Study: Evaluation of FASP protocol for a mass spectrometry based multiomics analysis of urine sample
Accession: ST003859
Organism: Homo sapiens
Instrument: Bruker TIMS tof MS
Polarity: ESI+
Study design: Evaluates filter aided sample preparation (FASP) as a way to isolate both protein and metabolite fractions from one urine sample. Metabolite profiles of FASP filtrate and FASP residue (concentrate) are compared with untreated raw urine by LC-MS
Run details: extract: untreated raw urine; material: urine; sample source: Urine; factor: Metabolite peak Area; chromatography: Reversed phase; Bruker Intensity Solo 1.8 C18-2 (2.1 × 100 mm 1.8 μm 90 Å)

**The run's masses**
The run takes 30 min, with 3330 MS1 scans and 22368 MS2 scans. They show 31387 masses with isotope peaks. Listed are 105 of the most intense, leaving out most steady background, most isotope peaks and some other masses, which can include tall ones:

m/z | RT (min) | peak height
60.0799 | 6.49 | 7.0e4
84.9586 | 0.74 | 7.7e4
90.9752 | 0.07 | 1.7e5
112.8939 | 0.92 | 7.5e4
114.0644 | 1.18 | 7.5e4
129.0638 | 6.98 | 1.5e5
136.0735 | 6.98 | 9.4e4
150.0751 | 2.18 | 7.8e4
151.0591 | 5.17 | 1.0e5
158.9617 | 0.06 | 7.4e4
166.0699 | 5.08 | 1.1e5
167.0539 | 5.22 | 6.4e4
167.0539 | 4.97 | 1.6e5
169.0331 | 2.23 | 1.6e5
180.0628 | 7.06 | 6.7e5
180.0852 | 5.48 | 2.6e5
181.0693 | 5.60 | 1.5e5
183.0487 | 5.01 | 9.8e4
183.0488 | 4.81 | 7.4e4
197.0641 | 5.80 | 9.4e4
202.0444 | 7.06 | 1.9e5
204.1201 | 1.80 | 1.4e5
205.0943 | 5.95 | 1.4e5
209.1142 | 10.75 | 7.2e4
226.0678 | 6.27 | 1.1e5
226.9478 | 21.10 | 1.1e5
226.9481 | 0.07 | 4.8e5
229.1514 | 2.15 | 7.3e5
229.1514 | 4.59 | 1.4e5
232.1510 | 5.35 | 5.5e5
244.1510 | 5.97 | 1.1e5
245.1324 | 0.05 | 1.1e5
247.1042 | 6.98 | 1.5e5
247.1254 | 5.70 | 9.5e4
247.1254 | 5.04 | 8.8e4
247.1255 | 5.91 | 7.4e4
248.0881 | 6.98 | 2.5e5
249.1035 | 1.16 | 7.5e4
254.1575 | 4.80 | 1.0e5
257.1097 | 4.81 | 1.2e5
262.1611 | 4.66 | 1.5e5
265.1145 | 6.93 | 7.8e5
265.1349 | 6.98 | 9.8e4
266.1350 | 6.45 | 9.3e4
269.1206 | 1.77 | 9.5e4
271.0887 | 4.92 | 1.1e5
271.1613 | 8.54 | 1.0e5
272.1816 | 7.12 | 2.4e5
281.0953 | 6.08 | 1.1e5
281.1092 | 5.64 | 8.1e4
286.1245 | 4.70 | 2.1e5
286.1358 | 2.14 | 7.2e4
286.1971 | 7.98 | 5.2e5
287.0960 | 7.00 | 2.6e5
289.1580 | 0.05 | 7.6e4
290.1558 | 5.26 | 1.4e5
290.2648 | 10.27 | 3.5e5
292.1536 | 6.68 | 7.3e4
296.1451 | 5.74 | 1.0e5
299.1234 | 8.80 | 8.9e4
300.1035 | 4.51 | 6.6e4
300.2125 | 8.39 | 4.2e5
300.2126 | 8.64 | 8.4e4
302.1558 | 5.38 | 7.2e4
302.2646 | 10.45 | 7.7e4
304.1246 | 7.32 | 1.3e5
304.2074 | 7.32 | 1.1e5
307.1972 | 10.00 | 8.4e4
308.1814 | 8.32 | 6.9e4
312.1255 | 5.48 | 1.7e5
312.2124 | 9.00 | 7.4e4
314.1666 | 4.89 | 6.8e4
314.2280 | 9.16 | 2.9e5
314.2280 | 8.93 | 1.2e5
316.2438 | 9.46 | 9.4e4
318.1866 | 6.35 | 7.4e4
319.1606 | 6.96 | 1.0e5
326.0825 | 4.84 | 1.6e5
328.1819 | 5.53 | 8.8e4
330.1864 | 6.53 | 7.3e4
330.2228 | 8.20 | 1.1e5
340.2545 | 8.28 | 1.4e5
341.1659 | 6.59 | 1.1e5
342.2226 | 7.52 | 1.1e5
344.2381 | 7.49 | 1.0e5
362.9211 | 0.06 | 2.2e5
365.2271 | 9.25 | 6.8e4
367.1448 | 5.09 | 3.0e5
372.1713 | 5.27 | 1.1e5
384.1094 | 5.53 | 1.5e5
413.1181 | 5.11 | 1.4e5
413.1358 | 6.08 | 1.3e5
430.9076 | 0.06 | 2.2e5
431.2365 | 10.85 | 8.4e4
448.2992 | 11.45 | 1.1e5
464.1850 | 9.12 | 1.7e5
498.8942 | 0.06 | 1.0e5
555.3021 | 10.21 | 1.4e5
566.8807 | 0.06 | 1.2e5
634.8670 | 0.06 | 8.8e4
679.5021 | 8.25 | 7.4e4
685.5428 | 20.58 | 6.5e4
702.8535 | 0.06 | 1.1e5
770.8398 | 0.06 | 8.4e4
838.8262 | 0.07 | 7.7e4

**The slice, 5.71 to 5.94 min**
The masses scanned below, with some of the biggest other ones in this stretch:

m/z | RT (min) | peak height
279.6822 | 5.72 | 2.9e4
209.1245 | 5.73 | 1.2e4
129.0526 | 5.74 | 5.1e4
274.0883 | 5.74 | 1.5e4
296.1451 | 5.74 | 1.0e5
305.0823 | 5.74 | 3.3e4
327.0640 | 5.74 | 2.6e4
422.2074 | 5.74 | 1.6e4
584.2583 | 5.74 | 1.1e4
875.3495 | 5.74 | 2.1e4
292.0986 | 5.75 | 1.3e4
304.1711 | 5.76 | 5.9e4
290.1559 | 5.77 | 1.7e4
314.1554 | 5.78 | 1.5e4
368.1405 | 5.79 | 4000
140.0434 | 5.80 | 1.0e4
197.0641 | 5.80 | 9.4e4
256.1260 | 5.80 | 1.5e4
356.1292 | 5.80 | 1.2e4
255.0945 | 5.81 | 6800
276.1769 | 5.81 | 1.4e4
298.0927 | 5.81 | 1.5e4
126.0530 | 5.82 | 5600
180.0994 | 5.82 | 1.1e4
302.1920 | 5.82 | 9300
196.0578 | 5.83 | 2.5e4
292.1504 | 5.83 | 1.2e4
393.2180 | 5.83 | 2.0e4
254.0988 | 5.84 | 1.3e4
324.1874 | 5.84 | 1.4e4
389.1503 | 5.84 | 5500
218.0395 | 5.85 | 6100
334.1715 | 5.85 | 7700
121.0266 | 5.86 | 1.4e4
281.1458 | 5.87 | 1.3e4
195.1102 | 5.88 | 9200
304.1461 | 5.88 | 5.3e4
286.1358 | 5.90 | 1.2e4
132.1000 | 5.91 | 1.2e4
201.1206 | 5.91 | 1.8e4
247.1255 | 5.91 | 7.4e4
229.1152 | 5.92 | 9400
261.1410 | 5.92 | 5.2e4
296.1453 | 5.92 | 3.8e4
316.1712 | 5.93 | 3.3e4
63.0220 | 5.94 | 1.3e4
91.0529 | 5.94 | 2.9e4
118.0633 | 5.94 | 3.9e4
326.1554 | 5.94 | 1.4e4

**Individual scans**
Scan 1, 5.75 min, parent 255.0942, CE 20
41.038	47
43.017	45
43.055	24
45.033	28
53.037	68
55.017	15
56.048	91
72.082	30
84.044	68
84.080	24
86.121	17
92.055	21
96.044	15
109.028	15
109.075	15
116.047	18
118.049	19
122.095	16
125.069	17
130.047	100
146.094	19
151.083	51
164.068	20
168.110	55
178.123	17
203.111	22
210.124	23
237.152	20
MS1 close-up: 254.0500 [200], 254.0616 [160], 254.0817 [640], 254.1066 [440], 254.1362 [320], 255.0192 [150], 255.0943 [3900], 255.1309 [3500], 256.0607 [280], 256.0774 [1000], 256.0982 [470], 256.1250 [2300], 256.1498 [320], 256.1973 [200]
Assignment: By mass alone: 84.080 C5H10N+, 72.082 C4H10N+, 56.048 C3H6N+, 55.017 C3H3O+, 45.033 C2H5O+, 43.055 C3H7+, 43.017 C2H3O+, 41.038 C3H5+. The spectrum may be mixed.

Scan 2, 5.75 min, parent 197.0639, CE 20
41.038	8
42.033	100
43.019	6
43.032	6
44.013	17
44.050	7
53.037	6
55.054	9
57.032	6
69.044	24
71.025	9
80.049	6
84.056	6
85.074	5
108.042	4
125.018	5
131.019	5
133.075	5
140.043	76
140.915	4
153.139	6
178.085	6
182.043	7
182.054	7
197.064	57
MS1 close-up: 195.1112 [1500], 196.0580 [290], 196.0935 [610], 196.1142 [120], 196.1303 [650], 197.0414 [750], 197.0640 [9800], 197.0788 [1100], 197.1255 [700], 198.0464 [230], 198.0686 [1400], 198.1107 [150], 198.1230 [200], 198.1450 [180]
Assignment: Ion C7H9N4O3+, likely [M+H]+ of C7H8N4O3; structure open. Class: Imidazopyrimidines.
Chance of each structure for C7H8N4O3 [M+H]+: 1,7-dimethyluric acid, Cn1c(=O)[nH]c2[nH]c(=O)n(C)c2c1=O, p=0.48; 1,9-dimethyluric acid, Cn1c(=O)[nH]c2c([nH]c(=O)n2C)c1=O, p=0.05; none of these, p=0.47
Assigned peaks: 41.038 C3H5+ (C4H4N4O3 lost); 42.033 C2H4N+ (C5H5N3O3 lost); 43.019 C2H3O+ (C5H6N4O2 lost); 44.013 CH2NO+ (C6H7N3O2 lost); 44.050 C2H6N+ (C5H3N3O3 lost); 53.037 C4H5+ (C3H4N4O3 lost); 55.054 C4H7+ (C3H2N4O3 lost); 57.032 C3H5O+ (C4H4N4O2 lost); 69.044 C3H5N2+ (C4H4N2O3 lost); 71.025 C2H3N2O+ (C5H6N2O2 lost); 80.049 C5H6N+ (C2H3N3O3 lost); 85.074 C4H9N2+ (C3N2O3 lost); 140.043 C5H6N3O2+ (C2H3NO lost); 197.064 C7H9N4O3+ (precursor)

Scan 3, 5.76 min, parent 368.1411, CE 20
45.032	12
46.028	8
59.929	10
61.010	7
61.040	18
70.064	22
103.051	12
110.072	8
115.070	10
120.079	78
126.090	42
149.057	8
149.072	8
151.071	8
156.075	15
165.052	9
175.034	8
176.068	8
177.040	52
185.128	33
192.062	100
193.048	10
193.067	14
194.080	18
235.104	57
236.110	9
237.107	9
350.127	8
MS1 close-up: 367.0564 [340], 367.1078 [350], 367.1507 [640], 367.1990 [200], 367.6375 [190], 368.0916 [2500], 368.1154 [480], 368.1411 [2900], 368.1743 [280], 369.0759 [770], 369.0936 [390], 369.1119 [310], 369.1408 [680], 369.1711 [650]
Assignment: Candidate ion formulas, none certain: C16H22N3O7+, score 0.21. By mass alone: 70.064 C4H8N+, 45.032 C2H5O+. The spectrum may be mixed.

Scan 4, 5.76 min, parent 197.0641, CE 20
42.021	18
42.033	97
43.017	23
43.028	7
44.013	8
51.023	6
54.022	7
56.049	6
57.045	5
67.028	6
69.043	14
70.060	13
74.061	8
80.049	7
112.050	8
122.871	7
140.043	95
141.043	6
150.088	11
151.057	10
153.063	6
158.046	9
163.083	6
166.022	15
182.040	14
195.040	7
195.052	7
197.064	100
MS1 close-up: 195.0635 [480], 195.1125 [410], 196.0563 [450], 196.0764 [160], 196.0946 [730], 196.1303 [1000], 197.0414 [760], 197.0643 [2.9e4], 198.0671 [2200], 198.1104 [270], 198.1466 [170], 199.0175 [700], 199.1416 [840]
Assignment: Ion C7H9N4O3+, likely [M+H]+ of C7H8N4O3; structure open. Class: Imidazopyrimidines.
Chance of each structure for C7H8N4O3 [M+H]+: 1,7-dimethyluric acid, Cn1c(=O)[nH]c2[nH]c(=O)n(C)c2c1=O, p=0.48; 1,9-dimethyluric acid, Cn1c(=O)[nH]c2c([nH]c(=O)n2C)c1=O, p=0.05; none of these, p=0.47
Assigned peaks: 42.033 C2H4N+ (C5H5N3O3 lost); 43.017 C2H3O+ (C5H6N4O2 lost); 44.013 CH2NO+ (C6H7N3O2 lost); 51.023 C4H3+ (C3H6N4O3 lost); 56.049 C3H6N+ (C4H3N3O3 lost); 57.045 C2H5N2+ (C5H4N2O3 lost); 67.028 C3H3N2+ (C4H6N2O3 lost); 69.043 C3H5N2+ (C4H4N2O3 lost); 80.049 C5H6N+ (C2H3N3O3 lost); 112.050 C4H6N3O+ (C3H3NO2 lost); 140.043 C5H6N3O2+ (C2H3NO lost); 166.022 C6H4N3O3+ (CH5N lost); 197.064 C7H9N4O3+ (precursor)

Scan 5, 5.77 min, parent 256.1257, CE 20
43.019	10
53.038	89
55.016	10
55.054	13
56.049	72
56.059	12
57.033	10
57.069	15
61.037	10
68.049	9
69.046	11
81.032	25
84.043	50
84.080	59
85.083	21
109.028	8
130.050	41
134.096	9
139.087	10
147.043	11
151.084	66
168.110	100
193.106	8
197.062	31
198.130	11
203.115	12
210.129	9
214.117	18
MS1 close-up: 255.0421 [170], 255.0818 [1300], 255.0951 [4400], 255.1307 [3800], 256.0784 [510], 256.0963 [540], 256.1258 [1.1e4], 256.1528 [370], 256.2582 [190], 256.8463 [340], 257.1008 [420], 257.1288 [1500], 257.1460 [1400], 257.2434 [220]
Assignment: Candidate ion formulas, none certain: C11H18N3O4+, score 0.39. Neutral losses: C2H2O to 214.117. By mass alone: 84.080 C5H10N+, 69.046 C3H5N2+, 57.069 C4H9+, 57.033 C3H5O+, 56.049 C3H6N+, 55.054 C4H7+, 55.016 C3H3O+, 43.019 C2H3O+.

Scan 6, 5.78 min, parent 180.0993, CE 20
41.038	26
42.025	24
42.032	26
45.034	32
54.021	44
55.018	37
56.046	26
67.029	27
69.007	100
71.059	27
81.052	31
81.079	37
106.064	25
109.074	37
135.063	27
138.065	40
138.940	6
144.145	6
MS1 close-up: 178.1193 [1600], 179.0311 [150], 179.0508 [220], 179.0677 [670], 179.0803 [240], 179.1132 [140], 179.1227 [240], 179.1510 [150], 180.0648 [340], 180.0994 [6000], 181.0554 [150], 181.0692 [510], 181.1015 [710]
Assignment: Best ion formula, uncertain: C10H14NO2+. This scan alone may not settle the call. Much of the strong signal is not assigned to this ion.

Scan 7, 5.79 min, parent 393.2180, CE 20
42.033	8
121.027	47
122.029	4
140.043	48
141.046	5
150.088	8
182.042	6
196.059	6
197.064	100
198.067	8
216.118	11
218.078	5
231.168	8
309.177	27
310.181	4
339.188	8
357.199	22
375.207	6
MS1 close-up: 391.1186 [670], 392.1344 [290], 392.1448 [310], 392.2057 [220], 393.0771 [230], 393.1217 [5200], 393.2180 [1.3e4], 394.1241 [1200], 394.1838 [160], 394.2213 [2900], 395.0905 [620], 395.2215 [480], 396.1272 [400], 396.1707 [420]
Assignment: Neutral losses: 2 H2O to 357.199. By mass alone: 140.043 C5H6N3O2+, 42.033 C2H4N+.

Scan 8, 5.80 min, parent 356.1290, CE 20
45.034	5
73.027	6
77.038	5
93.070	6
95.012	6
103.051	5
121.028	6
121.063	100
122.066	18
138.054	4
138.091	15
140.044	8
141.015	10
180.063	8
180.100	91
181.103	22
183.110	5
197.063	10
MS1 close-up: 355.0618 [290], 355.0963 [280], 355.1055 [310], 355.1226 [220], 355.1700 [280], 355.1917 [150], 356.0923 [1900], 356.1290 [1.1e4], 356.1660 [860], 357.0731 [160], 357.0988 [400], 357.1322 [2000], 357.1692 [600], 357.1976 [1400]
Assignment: Ion C16H22NO8+, likely [M+H]+ of C16H21NO8; structure open. Class: Organooxygen compounds.
Chance of each structure for C16H21NO8 [M+H]+: CC(=O)NCCc1ccc(OC2OC(C(=O)O)C(O)C(O)C2O)cc1 (in silico), p=0.21; none of these, p=0.79
Assigned peaks: 45.034 C2H5O+; 73.027 C3H5O2+; 77.038 C6H5+; 93.070 C7H9+; 95.012 C5H3O2+; 121.028 C7H5O2+; 121.063 C8H9O+; 138.054 C7H8NO2+; 138.091 C8H12NO+; 180.063 C9H10NO3+ (C7H12O5 lost); 180.100 C10H14NO2+ (C6H8O6 lost); 197.063 C6H13O7+ (C10H9NO lost)

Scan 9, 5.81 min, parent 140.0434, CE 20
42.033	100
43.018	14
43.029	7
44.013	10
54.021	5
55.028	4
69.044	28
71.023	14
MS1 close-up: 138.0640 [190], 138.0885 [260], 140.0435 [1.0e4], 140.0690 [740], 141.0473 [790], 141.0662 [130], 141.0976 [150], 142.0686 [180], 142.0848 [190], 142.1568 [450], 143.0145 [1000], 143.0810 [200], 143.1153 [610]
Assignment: Elutes with scan 2, whose fragments include this mass, so it may be a piece formed before the scan. From this scan alone: Composition C5H6N3O2+; not identified further. May be an in-source fragment.
Assigned peaks: 42.033 C2H4N+ (C3H2N2O2 lost); 43.018 C2H3O+ (C3H3N3O lost); 44.013 CH2NO+ (C4H4N2O lost); 55.028 C2H3N2+ (C3H3NO2 lost); 69.044 C3H5N2+ (C2HNO2 lost); 71.023 C2H3N2O+ (C3H3NO lost)

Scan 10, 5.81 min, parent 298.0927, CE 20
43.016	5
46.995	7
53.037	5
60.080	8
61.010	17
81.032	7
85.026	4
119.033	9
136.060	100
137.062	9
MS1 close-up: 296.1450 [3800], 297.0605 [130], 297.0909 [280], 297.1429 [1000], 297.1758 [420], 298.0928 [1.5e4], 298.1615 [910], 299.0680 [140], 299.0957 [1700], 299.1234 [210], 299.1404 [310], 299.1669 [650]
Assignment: Tentatively 5'-methylthioadenosine, CSCC1OC(n2cnc3c(N)ncnc32)C(O)C1O (C11H15N5O3S, [M+H]+).
Chance of each structure for C11H15N5O3S [M+H]+: 5'-methylthioadenosine, CSCC1OC(n2cnc3c(N)ncnc32)C(O)C1O, p=0.57; CSC1C(O)C(CO)OC1n1cnc2c(N)ncnc21, p=0.05; none of these, p=0.38
Assigned peaks: 46.995 CH3S+; 53.037 C4H5+; 60.080 C3H10N+; 61.010 C2H5S+; 136.060 C5H6N5+ (C6H10O3S lost)

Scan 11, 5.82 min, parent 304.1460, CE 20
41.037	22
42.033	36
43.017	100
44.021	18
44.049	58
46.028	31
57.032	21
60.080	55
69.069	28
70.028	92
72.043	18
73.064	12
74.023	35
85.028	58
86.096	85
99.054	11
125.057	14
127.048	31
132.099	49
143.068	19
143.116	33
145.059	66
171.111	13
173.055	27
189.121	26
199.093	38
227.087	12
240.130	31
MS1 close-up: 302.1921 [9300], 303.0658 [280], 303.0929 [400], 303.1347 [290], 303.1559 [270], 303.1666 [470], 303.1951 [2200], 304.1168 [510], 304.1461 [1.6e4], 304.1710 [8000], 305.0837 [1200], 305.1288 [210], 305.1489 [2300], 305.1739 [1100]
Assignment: Ion C12H22N3O6+, likely [M+H]+ of C12H21N3O6; structure open.
Assigned peaks: 41.037 C3H5+; 42.033 C2H4N+; 43.017 C2H3O+; 44.049 C2H6N+; 46.028 CH4NO+; 57.032 C3H5O+; 60.080 C3H10N+; 69.069 C5H9+; 70.028 C3H4NO+; 72.043 C3H6NO+; 73.064 C4H9O+; 74.023 C2H4NO2+; 85.028 C4H5O2+; 86.096 C5H12N+; 99.054 C4H7N2O+; 125.057 C2H9N2O4+ (C10H13NO2 lost); 127.048 C5H7N2O2+ (C7H15NO4 lost); 143.116 C7H15N2O+ (C5H7NO5 lost); 145.059 C5H9N2O3+ (C7H13NO3 lost); 171.111 C8H15N2O2+ (C4H7NO4 lost); 173.055 C6H9N2O4+ (C6H13NO2 lost); 189.121 C8H17N2O3+ (C4H5NO3 lost); 199.093 C5H15N2O6+ (C7H7N lost)

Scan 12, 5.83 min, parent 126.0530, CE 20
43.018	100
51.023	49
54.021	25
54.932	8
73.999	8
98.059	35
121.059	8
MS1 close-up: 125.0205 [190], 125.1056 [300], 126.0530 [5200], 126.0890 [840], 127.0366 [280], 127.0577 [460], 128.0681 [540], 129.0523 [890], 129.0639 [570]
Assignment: Candidate ion formulas, none certain: C6H8NO2+, score 0.30. Neutral losses: CO to 98.059. By mass alone: 43.018 C2H3O+.

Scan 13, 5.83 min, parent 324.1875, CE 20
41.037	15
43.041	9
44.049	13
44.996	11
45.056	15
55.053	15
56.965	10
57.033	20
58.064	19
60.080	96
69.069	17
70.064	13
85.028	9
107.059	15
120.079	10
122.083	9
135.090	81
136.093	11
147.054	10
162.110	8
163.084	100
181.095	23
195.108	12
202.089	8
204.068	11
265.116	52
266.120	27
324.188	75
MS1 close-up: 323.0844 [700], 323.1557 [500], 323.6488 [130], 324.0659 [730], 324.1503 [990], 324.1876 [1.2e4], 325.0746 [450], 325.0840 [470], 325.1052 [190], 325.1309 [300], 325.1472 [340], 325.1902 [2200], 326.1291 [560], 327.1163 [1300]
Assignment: Best ion formula, uncertain: C16H26N3O4+.
Assigned peaks: 41.037 C3H5+; 44.049 C2H6N+; 44.996 CHO2+; 55.053 C4H7+; 57.033 C3H5O+; 58.064 C3H8N+; 60.080 C3H10N+; 69.069 C5H9+; 70.064 C4H8N+; 85.028 C4H5O2+; 107.059 C6H7N2+; 120.079 C8H10N+; 135.090 C8H11N2+ (C8H15NO4 lost); 147.054 C8H7N2O+ (C8H19NO3 lost); 162.110 C7H16NO3+ (C9H10N2O lost); 163.084 C9H11N2O+ (C7H15NO3 lost); 181.095 C9H13N2O2+ (C7H13NO2 lost); 265.116 C13H17N2O4+ (C3H9N lost); 324.188 C16H26N3O4+ (precursor)

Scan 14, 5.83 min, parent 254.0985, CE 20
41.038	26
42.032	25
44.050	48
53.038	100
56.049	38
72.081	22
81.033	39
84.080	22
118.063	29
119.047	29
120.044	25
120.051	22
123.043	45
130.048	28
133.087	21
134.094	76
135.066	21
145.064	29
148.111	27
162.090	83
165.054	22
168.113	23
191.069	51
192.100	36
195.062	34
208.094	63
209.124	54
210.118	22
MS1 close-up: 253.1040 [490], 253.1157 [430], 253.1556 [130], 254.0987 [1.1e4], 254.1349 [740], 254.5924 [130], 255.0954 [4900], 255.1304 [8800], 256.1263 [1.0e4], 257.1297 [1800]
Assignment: Best ion formula, uncertain: C12H16NO5+. This scan alone may not settle the call.
Assigned peaks: 41.038 C3H5+; 42.032 C2H4N+; 44.050 C2H6N+; 53.038 C4H5+; 56.049 C3H6N+ (C9H10O5 lost); 72.081 C4H10N+ (C8H6O5 lost); 81.033 C5H5O+ (C7H11NO4 lost); 84.080 C5H10N+ (C7H6O5 lost); 118.063 C8H8N+ (C4H8O5 lost); 120.044 C7H6NO+ (C5H10O4 lost); 123.043 C7H7O2+ (C5H9NO3 lost); 130.048 C5H8NO3+ (C7H8O2 lost); 133.087 C6H13O3+ (C6H3NO2 lost); 134.094 C9H12N+ (C3H4O5 lost); 145.064 C10H9O+ (C2H7NO4 lost); 148.111 C10H14N+ (C2H2O5 lost); 162.090 C10H12NO+ (C2H4O4 lost); 165.054 C9H9O3+ (C3H7NO2 lost); 191.069 C11H11O3+ (CH5NO2 lost); 192.100 C11H14NO2+ (CH2O3 lost); 195.062 C10H11O4+ (C2H5NO lost); 208.094 C11H14NO3+ (CH2O2 lost)

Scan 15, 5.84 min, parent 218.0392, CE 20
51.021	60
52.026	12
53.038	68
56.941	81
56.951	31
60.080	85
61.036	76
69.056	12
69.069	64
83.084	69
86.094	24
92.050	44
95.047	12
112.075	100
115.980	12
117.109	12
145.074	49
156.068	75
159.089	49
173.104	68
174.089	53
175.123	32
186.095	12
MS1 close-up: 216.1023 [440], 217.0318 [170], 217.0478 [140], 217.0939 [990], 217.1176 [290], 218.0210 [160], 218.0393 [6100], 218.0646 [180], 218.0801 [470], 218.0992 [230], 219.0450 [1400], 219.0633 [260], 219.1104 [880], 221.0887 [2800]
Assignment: Composition C9H9NNaO4+; not identified further. This ion alone may not settle the call. Much of the strong signal is not assigned to this ion.

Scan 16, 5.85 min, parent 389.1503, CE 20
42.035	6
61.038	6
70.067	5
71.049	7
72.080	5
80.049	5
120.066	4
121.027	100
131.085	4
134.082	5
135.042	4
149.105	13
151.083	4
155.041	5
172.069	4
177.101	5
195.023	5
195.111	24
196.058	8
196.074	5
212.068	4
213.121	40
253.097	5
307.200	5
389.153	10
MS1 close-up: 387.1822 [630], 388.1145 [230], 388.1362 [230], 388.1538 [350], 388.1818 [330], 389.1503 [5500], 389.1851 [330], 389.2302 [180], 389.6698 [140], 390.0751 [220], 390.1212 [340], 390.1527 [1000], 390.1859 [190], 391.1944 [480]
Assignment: Candidate ion formulas, none certain: C20H25N2O4S+, score 0.41. Neutral losses: C6H8O6 to 213.121. By mass alone: 72.080 C4H10N+, 42.035 C2H4N+.

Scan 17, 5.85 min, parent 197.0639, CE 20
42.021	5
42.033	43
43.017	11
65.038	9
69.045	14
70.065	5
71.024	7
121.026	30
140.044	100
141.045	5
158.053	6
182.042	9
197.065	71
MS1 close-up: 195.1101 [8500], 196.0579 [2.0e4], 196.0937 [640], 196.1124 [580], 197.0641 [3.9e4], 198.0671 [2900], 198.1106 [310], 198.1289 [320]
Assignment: Best ion formula, uncertain: C9H10NO4+. What was isolated is the M+1 isotope of that ion.

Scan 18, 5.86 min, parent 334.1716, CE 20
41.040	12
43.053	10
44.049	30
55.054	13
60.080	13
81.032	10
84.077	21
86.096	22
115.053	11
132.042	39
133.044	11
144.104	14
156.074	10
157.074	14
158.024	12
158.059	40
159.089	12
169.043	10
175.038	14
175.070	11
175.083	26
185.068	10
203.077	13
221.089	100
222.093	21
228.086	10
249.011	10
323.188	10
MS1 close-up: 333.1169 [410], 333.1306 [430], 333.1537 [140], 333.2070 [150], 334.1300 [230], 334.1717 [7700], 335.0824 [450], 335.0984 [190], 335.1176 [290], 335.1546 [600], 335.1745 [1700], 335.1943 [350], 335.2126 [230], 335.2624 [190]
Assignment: By mass alone: 86.096 C5H12N+, 60.080 C3H10N+, 55.054 C4H7+, 44.049 C2H6N+, 43.053 C3H7+, 41.040 C3H5+.

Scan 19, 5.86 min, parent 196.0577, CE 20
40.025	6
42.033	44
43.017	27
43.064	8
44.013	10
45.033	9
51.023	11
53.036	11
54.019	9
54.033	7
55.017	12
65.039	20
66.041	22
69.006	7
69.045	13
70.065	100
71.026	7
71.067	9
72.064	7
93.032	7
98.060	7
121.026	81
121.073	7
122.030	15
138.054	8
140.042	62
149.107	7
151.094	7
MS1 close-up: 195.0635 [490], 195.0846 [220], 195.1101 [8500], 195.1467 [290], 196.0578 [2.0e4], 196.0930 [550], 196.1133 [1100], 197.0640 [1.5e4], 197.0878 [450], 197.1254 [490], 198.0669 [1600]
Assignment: Neutral losses: C2H5NO2 to 121.026. By mass alone: 70.065 C4H8N+, 65.039 C5H5+, 55.017 C3H3O+, 54.033 C3H4N+, 45.033 C2H5O+, 43.017 C2H3O+, 42.033 C2H4N+.

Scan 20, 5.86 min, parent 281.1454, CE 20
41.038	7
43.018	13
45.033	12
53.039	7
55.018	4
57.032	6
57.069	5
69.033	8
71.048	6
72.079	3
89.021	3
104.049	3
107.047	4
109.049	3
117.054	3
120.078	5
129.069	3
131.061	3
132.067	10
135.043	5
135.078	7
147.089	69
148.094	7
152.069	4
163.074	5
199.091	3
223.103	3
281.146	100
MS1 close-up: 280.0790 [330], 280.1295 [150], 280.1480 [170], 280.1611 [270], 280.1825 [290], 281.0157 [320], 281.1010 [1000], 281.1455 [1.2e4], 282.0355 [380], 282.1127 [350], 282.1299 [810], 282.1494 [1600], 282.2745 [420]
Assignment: Best ion formula, uncertain: C14H21N2O4+. This spectrum alone may not be enough to confirm it.
Chance of each structure: C[N+](C)(C)CC(=O)NC(Cc1ccc(O)cc1)C(=O)O as [M]+, p=0.21; Val-Tyr, CC(C)C(N)C(=O)NC(Cc1ccc(O)cc1)C(=O)O as [M+H]+, p=0.04; none of these, p=0.75
Assigned peaks: 41.038 C3H5+; 43.018 C2H3O+; 45.033 C2H5O+; 53.039 C4H5+; 55.018 C3H3O+; 57.032 C3H5O+; 57.069 C4H9+; 69.033 C4H5O+; 71.048 C4H7O+; 72.079 C4H10N+; 89.021 C3H5O3+ (C11H16N2O lost); 104.049 C7H6N+ (C7H15NO4 lost); 107.047 C7H7O+ (C7H14N2O3 lost); 109.049 C3H9O4+ (C11H12N2 lost); 117.054 C5H9O3+ (C9H12N2O lost); 120.078 C8H10N+ (C6H11NO4 lost); 129.069 C10H9+ (C4H12N2O4 lost); 131.061 C8H7N2+ (C6H14O4 lost); 132.067 C5H10NO3+ (C9H11NO lost); 135.043 C8H7O2+ (C6H14N2O2 lost); 135.078 C9H11O+ (C5H10N2O3 lost); 152.069 C8H10NO2+ (C6H11NO2 lost); 163.074 C10H11O2+ (C4H10N2O2 lost); 281.146 C14H21N2O4+ (precursor)

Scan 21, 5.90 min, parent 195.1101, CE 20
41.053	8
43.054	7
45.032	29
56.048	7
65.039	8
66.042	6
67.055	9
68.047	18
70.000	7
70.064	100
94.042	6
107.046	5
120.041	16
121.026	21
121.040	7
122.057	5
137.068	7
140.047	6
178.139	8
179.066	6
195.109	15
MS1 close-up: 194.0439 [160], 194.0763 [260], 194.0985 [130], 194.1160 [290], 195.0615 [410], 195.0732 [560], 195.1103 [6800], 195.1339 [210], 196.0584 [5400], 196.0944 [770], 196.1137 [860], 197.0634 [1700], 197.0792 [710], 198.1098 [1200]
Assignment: Candidate ion formulas, none certain: C10H15N2O2+, score 0.18. By mass alone: 70.064 C4H8N+, 67.055 C5H7+, 56.048 C3H6N+, 45.032 C2H5O+, 43.054 C3H7+.

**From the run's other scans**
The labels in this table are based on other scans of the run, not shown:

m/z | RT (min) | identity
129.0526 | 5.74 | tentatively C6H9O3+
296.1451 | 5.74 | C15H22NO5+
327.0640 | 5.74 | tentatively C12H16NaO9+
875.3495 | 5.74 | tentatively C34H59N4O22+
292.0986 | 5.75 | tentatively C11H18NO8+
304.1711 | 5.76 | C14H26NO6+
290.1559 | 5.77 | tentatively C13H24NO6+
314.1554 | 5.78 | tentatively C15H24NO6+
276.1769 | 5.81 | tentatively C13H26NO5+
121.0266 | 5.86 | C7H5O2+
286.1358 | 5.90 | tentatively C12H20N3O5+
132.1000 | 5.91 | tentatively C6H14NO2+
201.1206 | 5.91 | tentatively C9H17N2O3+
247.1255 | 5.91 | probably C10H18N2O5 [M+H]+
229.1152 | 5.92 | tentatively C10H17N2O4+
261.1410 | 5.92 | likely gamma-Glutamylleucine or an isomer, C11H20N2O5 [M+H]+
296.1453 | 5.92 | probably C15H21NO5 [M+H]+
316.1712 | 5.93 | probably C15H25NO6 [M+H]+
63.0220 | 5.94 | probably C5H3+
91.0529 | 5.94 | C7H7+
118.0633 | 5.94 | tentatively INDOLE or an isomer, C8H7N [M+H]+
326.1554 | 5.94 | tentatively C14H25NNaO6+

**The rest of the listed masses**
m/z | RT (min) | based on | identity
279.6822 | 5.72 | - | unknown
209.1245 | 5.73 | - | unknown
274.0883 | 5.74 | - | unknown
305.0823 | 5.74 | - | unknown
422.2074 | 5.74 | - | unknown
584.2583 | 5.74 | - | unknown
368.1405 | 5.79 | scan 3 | unknown
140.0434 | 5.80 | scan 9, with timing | C5H6N3O2+, probably an in-source fragment of the molecule that gives 197.0641 (C7H8N4O3)
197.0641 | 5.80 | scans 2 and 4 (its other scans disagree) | probably C7H8N4O3 [M+H]+
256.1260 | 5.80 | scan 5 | unknown
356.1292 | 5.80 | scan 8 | probably C16H21NO8 [M+H]+
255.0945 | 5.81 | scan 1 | unknown
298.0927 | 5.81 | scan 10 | tentatively 5'-methylthioadenosine, C11H15N5O3S [M+H]+
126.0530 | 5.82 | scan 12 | unknown
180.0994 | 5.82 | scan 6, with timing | C10H14NO2+, probably an in-source fragment of the molecule that gives 356.1292 (C16H21NO8)
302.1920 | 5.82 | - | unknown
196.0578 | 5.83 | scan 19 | unknown
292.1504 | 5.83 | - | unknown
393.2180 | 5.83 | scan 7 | unknown
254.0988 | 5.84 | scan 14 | tentatively C12H16NO5+
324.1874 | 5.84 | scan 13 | tentatively C16H26N3O4+
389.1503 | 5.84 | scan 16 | unknown
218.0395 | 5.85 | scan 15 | probably C9H9NNaO4+ (the spectrum may be mixed)
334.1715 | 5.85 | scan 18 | unknown
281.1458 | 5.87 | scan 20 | tentatively C14H21N2O4+
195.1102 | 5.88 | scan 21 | unknown
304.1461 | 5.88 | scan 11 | probably C12H21N3O6 [M+H]+

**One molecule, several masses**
- At 5.80 min, 2 masses probably come from one molecule, C7H8N4O3: 197.0641 [M+H]+ and 140.0434 fragment.
- At 5.80 min, 2 masses probably come from one molecule, C16H21NO8: 356.1292 [M+H]+ and 180.0994 fragment.